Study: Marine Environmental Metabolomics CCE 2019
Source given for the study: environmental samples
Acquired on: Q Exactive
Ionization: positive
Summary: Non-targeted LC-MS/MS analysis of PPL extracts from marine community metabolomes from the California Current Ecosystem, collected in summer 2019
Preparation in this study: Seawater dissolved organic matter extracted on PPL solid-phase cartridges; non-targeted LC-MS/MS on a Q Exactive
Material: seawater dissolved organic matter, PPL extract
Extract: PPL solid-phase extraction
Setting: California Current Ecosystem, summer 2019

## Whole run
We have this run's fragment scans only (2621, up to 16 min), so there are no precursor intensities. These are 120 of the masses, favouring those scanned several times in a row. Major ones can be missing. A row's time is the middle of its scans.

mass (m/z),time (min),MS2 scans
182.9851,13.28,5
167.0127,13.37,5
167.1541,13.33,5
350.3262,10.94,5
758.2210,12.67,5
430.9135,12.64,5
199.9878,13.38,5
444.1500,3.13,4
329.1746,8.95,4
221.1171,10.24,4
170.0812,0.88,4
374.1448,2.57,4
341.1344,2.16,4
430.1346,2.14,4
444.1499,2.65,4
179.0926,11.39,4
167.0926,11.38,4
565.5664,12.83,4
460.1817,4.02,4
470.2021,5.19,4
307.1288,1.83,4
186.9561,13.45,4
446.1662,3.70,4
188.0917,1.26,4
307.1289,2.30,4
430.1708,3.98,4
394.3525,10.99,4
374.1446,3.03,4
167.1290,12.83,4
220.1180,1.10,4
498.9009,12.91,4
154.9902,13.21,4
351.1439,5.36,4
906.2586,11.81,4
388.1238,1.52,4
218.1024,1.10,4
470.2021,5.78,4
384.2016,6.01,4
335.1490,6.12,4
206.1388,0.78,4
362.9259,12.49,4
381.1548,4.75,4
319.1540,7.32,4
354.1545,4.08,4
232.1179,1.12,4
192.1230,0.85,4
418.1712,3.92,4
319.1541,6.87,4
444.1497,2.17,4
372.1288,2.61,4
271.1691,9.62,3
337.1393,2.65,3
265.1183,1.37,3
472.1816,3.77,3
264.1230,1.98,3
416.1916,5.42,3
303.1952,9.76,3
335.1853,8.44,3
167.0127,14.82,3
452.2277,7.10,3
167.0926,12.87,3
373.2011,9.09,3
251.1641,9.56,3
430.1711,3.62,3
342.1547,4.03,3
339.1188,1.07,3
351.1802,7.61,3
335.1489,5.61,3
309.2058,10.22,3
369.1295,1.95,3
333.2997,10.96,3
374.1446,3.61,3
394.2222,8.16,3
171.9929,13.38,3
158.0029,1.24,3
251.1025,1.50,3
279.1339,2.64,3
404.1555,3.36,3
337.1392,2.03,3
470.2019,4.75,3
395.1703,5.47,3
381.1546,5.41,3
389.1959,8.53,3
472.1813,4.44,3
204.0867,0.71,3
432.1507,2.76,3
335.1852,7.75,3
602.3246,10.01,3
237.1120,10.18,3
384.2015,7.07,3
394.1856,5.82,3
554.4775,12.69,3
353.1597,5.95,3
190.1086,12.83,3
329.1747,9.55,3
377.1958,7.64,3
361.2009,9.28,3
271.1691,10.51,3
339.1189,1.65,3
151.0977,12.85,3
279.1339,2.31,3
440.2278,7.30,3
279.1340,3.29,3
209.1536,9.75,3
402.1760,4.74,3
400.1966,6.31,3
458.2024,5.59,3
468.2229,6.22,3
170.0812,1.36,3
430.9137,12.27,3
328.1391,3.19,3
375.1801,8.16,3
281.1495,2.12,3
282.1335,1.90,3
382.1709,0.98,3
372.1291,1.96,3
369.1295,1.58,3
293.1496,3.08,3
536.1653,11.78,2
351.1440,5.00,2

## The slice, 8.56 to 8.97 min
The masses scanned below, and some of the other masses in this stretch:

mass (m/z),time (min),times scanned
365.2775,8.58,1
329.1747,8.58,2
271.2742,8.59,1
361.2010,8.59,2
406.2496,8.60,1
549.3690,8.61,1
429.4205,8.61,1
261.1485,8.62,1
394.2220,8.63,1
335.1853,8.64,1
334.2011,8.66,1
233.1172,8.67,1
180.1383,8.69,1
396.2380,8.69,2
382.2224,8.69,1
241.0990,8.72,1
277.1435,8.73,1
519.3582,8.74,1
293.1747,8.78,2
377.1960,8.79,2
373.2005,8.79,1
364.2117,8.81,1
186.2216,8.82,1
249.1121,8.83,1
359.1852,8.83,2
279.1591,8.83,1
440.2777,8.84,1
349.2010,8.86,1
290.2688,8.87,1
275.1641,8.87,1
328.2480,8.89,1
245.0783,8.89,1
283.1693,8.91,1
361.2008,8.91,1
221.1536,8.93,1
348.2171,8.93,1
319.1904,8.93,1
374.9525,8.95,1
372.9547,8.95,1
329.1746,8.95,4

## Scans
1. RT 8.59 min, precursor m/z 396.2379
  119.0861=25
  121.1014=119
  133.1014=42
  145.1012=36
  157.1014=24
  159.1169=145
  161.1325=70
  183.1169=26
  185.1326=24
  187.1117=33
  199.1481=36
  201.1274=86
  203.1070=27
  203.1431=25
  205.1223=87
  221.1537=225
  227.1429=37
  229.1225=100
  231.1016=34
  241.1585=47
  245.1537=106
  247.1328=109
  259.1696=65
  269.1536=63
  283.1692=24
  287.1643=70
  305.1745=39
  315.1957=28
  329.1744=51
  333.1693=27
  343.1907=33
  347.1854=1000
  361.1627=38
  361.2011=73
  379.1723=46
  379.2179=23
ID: Ion C21H34NO6+, likely [M+NH4]+ of C21H30O6; structure open.

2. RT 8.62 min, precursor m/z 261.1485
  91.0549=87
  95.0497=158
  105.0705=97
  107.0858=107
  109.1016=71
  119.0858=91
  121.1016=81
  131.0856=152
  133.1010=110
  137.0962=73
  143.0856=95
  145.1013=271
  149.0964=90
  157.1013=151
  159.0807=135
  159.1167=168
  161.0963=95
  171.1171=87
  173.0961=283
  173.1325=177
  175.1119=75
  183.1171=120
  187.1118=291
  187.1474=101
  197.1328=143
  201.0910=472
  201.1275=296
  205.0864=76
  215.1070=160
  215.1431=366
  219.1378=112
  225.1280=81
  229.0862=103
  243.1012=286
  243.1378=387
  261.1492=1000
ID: Fragment formulas: 243.1378 C16H19O2+, 215.1431 C15H19O+, 201.0910 C13H13O2+. Composition C16H21O3+; not identified further.

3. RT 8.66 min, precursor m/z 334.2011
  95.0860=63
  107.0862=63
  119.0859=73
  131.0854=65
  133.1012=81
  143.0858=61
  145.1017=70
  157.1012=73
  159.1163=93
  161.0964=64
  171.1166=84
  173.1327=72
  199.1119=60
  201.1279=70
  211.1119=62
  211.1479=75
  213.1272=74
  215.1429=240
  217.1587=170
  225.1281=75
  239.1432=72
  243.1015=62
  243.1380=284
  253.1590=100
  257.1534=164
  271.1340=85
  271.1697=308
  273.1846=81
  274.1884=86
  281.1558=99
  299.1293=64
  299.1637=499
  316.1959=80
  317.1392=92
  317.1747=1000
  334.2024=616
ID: Ion C19H28NO4+, likely [M+NH4]+ of C19H24O4; structure open.

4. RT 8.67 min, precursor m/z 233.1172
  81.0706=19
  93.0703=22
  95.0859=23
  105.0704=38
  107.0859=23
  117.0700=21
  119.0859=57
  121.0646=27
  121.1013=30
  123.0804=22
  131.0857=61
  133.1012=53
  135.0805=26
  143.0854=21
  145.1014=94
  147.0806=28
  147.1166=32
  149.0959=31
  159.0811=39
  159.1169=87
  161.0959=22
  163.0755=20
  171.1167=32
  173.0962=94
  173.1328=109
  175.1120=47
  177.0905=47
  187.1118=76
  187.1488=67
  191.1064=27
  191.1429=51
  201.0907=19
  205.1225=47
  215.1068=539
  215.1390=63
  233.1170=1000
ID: Composition C14H17O3+; not identified further.

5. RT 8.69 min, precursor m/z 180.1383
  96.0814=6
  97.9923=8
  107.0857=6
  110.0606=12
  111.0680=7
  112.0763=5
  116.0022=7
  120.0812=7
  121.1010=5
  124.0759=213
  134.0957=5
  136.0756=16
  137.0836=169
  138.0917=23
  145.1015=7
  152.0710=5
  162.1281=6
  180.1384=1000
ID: Composition C11H18NO+; not identified further.

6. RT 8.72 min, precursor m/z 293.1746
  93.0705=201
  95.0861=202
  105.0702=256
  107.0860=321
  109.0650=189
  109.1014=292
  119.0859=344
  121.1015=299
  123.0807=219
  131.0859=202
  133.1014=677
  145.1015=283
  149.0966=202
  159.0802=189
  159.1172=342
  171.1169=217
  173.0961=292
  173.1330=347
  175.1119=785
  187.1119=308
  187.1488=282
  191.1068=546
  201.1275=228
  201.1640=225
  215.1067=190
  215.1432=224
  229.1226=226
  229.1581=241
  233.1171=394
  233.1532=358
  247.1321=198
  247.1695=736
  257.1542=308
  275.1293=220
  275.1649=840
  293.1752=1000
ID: Peaks explained: 275.1649 C17H23O3+, 247.1695 C16H23O2+, 175.1119 C12H15O+, 133.1014 C10H13+. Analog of parthenolide (C=C1C(=O)OC2C1CCC(C)=CCCC1(C)OC21); mass difference +44.0262, +C2H4O. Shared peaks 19, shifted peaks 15. That gives C17H24O4 ([M+H]+). The scaffold is a hypothesis.

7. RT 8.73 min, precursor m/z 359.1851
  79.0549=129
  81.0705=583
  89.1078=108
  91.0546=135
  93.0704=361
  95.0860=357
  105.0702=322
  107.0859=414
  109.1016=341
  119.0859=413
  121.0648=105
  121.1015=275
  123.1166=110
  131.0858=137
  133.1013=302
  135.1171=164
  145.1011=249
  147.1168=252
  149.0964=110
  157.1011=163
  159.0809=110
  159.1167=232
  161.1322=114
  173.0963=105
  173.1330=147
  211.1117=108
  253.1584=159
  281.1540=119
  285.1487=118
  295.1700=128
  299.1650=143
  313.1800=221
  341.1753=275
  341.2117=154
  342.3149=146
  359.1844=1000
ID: Fragments: 107.0859 C8H11+, 81.0705 C6H9+. Composition C21H27O5+; not identified further.

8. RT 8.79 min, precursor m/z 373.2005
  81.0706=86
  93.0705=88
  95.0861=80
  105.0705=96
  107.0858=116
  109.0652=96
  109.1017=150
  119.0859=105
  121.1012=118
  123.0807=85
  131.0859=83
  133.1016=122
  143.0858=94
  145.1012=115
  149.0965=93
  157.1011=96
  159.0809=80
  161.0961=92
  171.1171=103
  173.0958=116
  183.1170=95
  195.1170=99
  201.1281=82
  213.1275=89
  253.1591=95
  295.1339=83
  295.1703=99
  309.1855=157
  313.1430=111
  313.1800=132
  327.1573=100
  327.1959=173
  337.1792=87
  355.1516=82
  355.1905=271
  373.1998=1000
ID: Fragments: 355.1905 C22H27O4+, 327.1959 C21H27O3+, 309.1855 C21H25O2+, 109.1017 C8H13+. Composition C22H29O5+; not identified further.

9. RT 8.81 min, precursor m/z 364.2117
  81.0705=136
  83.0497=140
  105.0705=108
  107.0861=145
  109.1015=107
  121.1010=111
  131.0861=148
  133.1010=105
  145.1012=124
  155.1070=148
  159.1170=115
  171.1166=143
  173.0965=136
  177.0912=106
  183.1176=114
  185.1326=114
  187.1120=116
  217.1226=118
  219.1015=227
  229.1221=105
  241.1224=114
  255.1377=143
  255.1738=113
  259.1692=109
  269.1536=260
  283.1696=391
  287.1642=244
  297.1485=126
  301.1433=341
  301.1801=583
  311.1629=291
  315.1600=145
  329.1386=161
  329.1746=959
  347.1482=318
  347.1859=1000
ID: Ion C20H30NO5+, likely [M+NH4]+ of C20H26O5; structure open.

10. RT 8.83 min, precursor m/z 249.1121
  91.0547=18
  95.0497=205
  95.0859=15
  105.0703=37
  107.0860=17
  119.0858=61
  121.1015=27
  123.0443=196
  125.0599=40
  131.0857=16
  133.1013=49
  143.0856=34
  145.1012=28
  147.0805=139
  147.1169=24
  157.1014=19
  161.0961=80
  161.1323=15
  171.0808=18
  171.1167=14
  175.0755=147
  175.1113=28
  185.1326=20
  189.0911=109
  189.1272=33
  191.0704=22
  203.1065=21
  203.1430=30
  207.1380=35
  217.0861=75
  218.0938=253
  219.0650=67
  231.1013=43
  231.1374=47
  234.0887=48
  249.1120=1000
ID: Composition C14H17O4+; not identified further.

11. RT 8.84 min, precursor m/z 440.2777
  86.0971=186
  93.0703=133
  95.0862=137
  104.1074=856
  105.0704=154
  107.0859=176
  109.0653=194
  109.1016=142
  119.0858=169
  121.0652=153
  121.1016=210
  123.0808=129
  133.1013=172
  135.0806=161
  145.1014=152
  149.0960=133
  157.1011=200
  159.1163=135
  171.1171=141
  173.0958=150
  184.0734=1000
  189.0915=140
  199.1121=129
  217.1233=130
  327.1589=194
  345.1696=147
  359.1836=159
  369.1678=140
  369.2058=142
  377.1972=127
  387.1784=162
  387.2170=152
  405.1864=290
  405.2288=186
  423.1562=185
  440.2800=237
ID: Lipid: LPC 12:0 (C20H42NO7P, [M+H]+).

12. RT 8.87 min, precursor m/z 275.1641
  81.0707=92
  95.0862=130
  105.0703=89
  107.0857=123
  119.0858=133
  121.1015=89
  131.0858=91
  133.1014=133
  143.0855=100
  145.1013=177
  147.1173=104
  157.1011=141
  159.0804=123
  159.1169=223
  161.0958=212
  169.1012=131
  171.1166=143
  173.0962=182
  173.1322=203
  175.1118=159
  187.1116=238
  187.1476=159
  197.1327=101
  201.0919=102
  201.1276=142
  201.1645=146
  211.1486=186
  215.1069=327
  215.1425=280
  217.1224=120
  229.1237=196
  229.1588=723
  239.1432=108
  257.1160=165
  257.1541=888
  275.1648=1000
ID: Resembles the [M+H]+ spectrum of parthenolide (C=C1C(=O)OC2C1CCC(C)=CCCC1(C)OC21, m/z 249.1485); the precursor differs by +C2H2. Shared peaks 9, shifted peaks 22. That gives C17H22O3 ([M+H]+). Treat the relationship as a lead only.

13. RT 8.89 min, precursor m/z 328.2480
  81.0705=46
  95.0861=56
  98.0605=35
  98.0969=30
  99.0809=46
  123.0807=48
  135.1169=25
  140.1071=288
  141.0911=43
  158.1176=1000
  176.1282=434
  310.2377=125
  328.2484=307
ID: C18H33NO4, [M+H]+: CC(C)CC1NC(=O)CCCCCCCC(C)OC(=O)CC1O or an isomer (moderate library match).

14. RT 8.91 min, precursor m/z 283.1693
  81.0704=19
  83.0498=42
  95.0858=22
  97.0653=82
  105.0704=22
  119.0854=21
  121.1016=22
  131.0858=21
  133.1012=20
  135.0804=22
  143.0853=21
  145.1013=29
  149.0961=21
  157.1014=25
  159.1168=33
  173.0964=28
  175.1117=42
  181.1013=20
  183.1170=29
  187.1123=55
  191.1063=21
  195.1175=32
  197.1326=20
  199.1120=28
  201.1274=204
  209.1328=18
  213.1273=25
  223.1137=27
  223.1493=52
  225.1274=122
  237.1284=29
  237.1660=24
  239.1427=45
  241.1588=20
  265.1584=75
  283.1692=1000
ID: Composition C19H23O2+; not identified further.

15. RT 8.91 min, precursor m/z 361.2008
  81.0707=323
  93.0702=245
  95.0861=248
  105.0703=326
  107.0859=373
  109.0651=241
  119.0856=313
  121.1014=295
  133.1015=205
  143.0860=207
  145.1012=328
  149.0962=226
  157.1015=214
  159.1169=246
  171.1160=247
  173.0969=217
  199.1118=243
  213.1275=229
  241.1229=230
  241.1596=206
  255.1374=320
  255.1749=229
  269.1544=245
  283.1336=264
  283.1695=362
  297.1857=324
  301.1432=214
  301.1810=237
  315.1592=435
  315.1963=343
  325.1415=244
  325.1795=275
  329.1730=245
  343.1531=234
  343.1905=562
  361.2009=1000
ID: Composition C21H29O5+; not identified further.

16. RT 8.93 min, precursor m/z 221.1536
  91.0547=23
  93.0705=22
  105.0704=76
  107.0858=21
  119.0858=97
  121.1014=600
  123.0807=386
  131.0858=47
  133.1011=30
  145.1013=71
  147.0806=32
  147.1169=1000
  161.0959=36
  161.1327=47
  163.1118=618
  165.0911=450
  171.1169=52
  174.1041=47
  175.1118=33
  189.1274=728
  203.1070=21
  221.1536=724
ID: Composition C14H21O2+; not identified further.

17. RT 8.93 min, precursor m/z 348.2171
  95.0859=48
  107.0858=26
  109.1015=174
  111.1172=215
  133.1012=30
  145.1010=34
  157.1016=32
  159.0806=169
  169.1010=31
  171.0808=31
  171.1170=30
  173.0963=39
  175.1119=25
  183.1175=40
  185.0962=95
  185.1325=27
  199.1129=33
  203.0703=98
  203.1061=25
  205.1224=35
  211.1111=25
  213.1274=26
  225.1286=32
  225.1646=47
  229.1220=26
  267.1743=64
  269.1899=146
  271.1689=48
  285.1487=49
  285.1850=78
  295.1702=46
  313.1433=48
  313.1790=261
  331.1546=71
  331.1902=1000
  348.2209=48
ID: Ion C20H30NO4+, likely [M+NH4]+ of C20H26O4; structure open.

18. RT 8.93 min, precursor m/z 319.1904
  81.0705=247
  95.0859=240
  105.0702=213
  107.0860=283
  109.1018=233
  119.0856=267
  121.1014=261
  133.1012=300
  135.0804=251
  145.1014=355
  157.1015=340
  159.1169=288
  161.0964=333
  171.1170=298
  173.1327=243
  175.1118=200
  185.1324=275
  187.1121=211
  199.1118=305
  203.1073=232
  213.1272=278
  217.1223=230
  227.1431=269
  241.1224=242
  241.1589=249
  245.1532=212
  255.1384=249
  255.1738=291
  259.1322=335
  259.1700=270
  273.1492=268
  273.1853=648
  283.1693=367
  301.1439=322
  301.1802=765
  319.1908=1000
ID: Level 3: related to the [M+H]+ ion of parthenolide, C=C1C(=O)OC2C1CCC(C)=CCCC1(C)OC21, with +C4H6O (+70.0419 Da). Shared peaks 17, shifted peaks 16. Ion C19H27O4+, neutral C19H26O4. The formula is firmer than the structure.

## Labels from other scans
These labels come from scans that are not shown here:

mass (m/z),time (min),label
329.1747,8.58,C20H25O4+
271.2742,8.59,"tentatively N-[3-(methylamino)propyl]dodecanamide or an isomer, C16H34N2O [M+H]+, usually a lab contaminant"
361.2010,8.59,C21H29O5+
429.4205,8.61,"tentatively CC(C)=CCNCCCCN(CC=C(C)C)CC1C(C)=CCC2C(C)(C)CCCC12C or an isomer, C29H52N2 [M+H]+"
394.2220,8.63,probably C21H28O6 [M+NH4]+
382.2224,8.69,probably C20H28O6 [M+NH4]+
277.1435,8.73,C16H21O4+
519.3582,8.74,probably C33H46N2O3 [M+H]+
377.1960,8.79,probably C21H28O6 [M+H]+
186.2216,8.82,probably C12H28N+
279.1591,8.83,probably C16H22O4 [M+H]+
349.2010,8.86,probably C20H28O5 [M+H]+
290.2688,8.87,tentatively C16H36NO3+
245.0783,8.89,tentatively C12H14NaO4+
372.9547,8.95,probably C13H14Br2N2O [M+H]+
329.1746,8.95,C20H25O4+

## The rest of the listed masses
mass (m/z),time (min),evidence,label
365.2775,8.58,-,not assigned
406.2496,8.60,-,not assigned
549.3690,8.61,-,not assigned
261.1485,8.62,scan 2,C16H21O3+
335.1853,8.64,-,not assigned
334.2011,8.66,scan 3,probably C19H24O4 [M+NH4]+
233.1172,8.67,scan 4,C14H17O3+
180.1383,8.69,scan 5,C11H18NO+
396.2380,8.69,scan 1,probably C21H30O6 [M+NH4]+
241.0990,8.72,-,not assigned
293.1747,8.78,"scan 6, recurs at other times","probably C17H24O4 [M+H]+ (perhaps background, or a peak's tail)"
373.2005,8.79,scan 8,C22H29O5+
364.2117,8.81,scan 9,probably C20H26O5 [M+NH4]+
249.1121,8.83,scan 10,C14H17O4+
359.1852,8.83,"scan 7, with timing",probably [M+H-H2O]+ of the molecule that gives 377.1960 (C21H28O6)
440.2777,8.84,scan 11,"LPC 12:0, C20H42NO7P [M+H]+"
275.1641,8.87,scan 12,probably C17H22O3 [M+H]+
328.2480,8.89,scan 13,"tentatively CC(C)CC1NC(=O)CCCCCCCC(C)OC(=O)CC1O or an isomer, C18H33NO4 [M+H]+"
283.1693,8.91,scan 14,C19H23O2+
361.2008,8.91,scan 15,C21H29O5+
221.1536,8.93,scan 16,C14H21O2+
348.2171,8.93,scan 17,probably C20H26O4 [M+NH4]+
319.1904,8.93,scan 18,probably C19H26O4 [M+H]+
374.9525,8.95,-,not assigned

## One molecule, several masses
- At 8.79 min, 2 masses probably come from one molecule, C21H28O6: 377.1960 [M+H]+ and 359.1852 [M+H-H2O]+.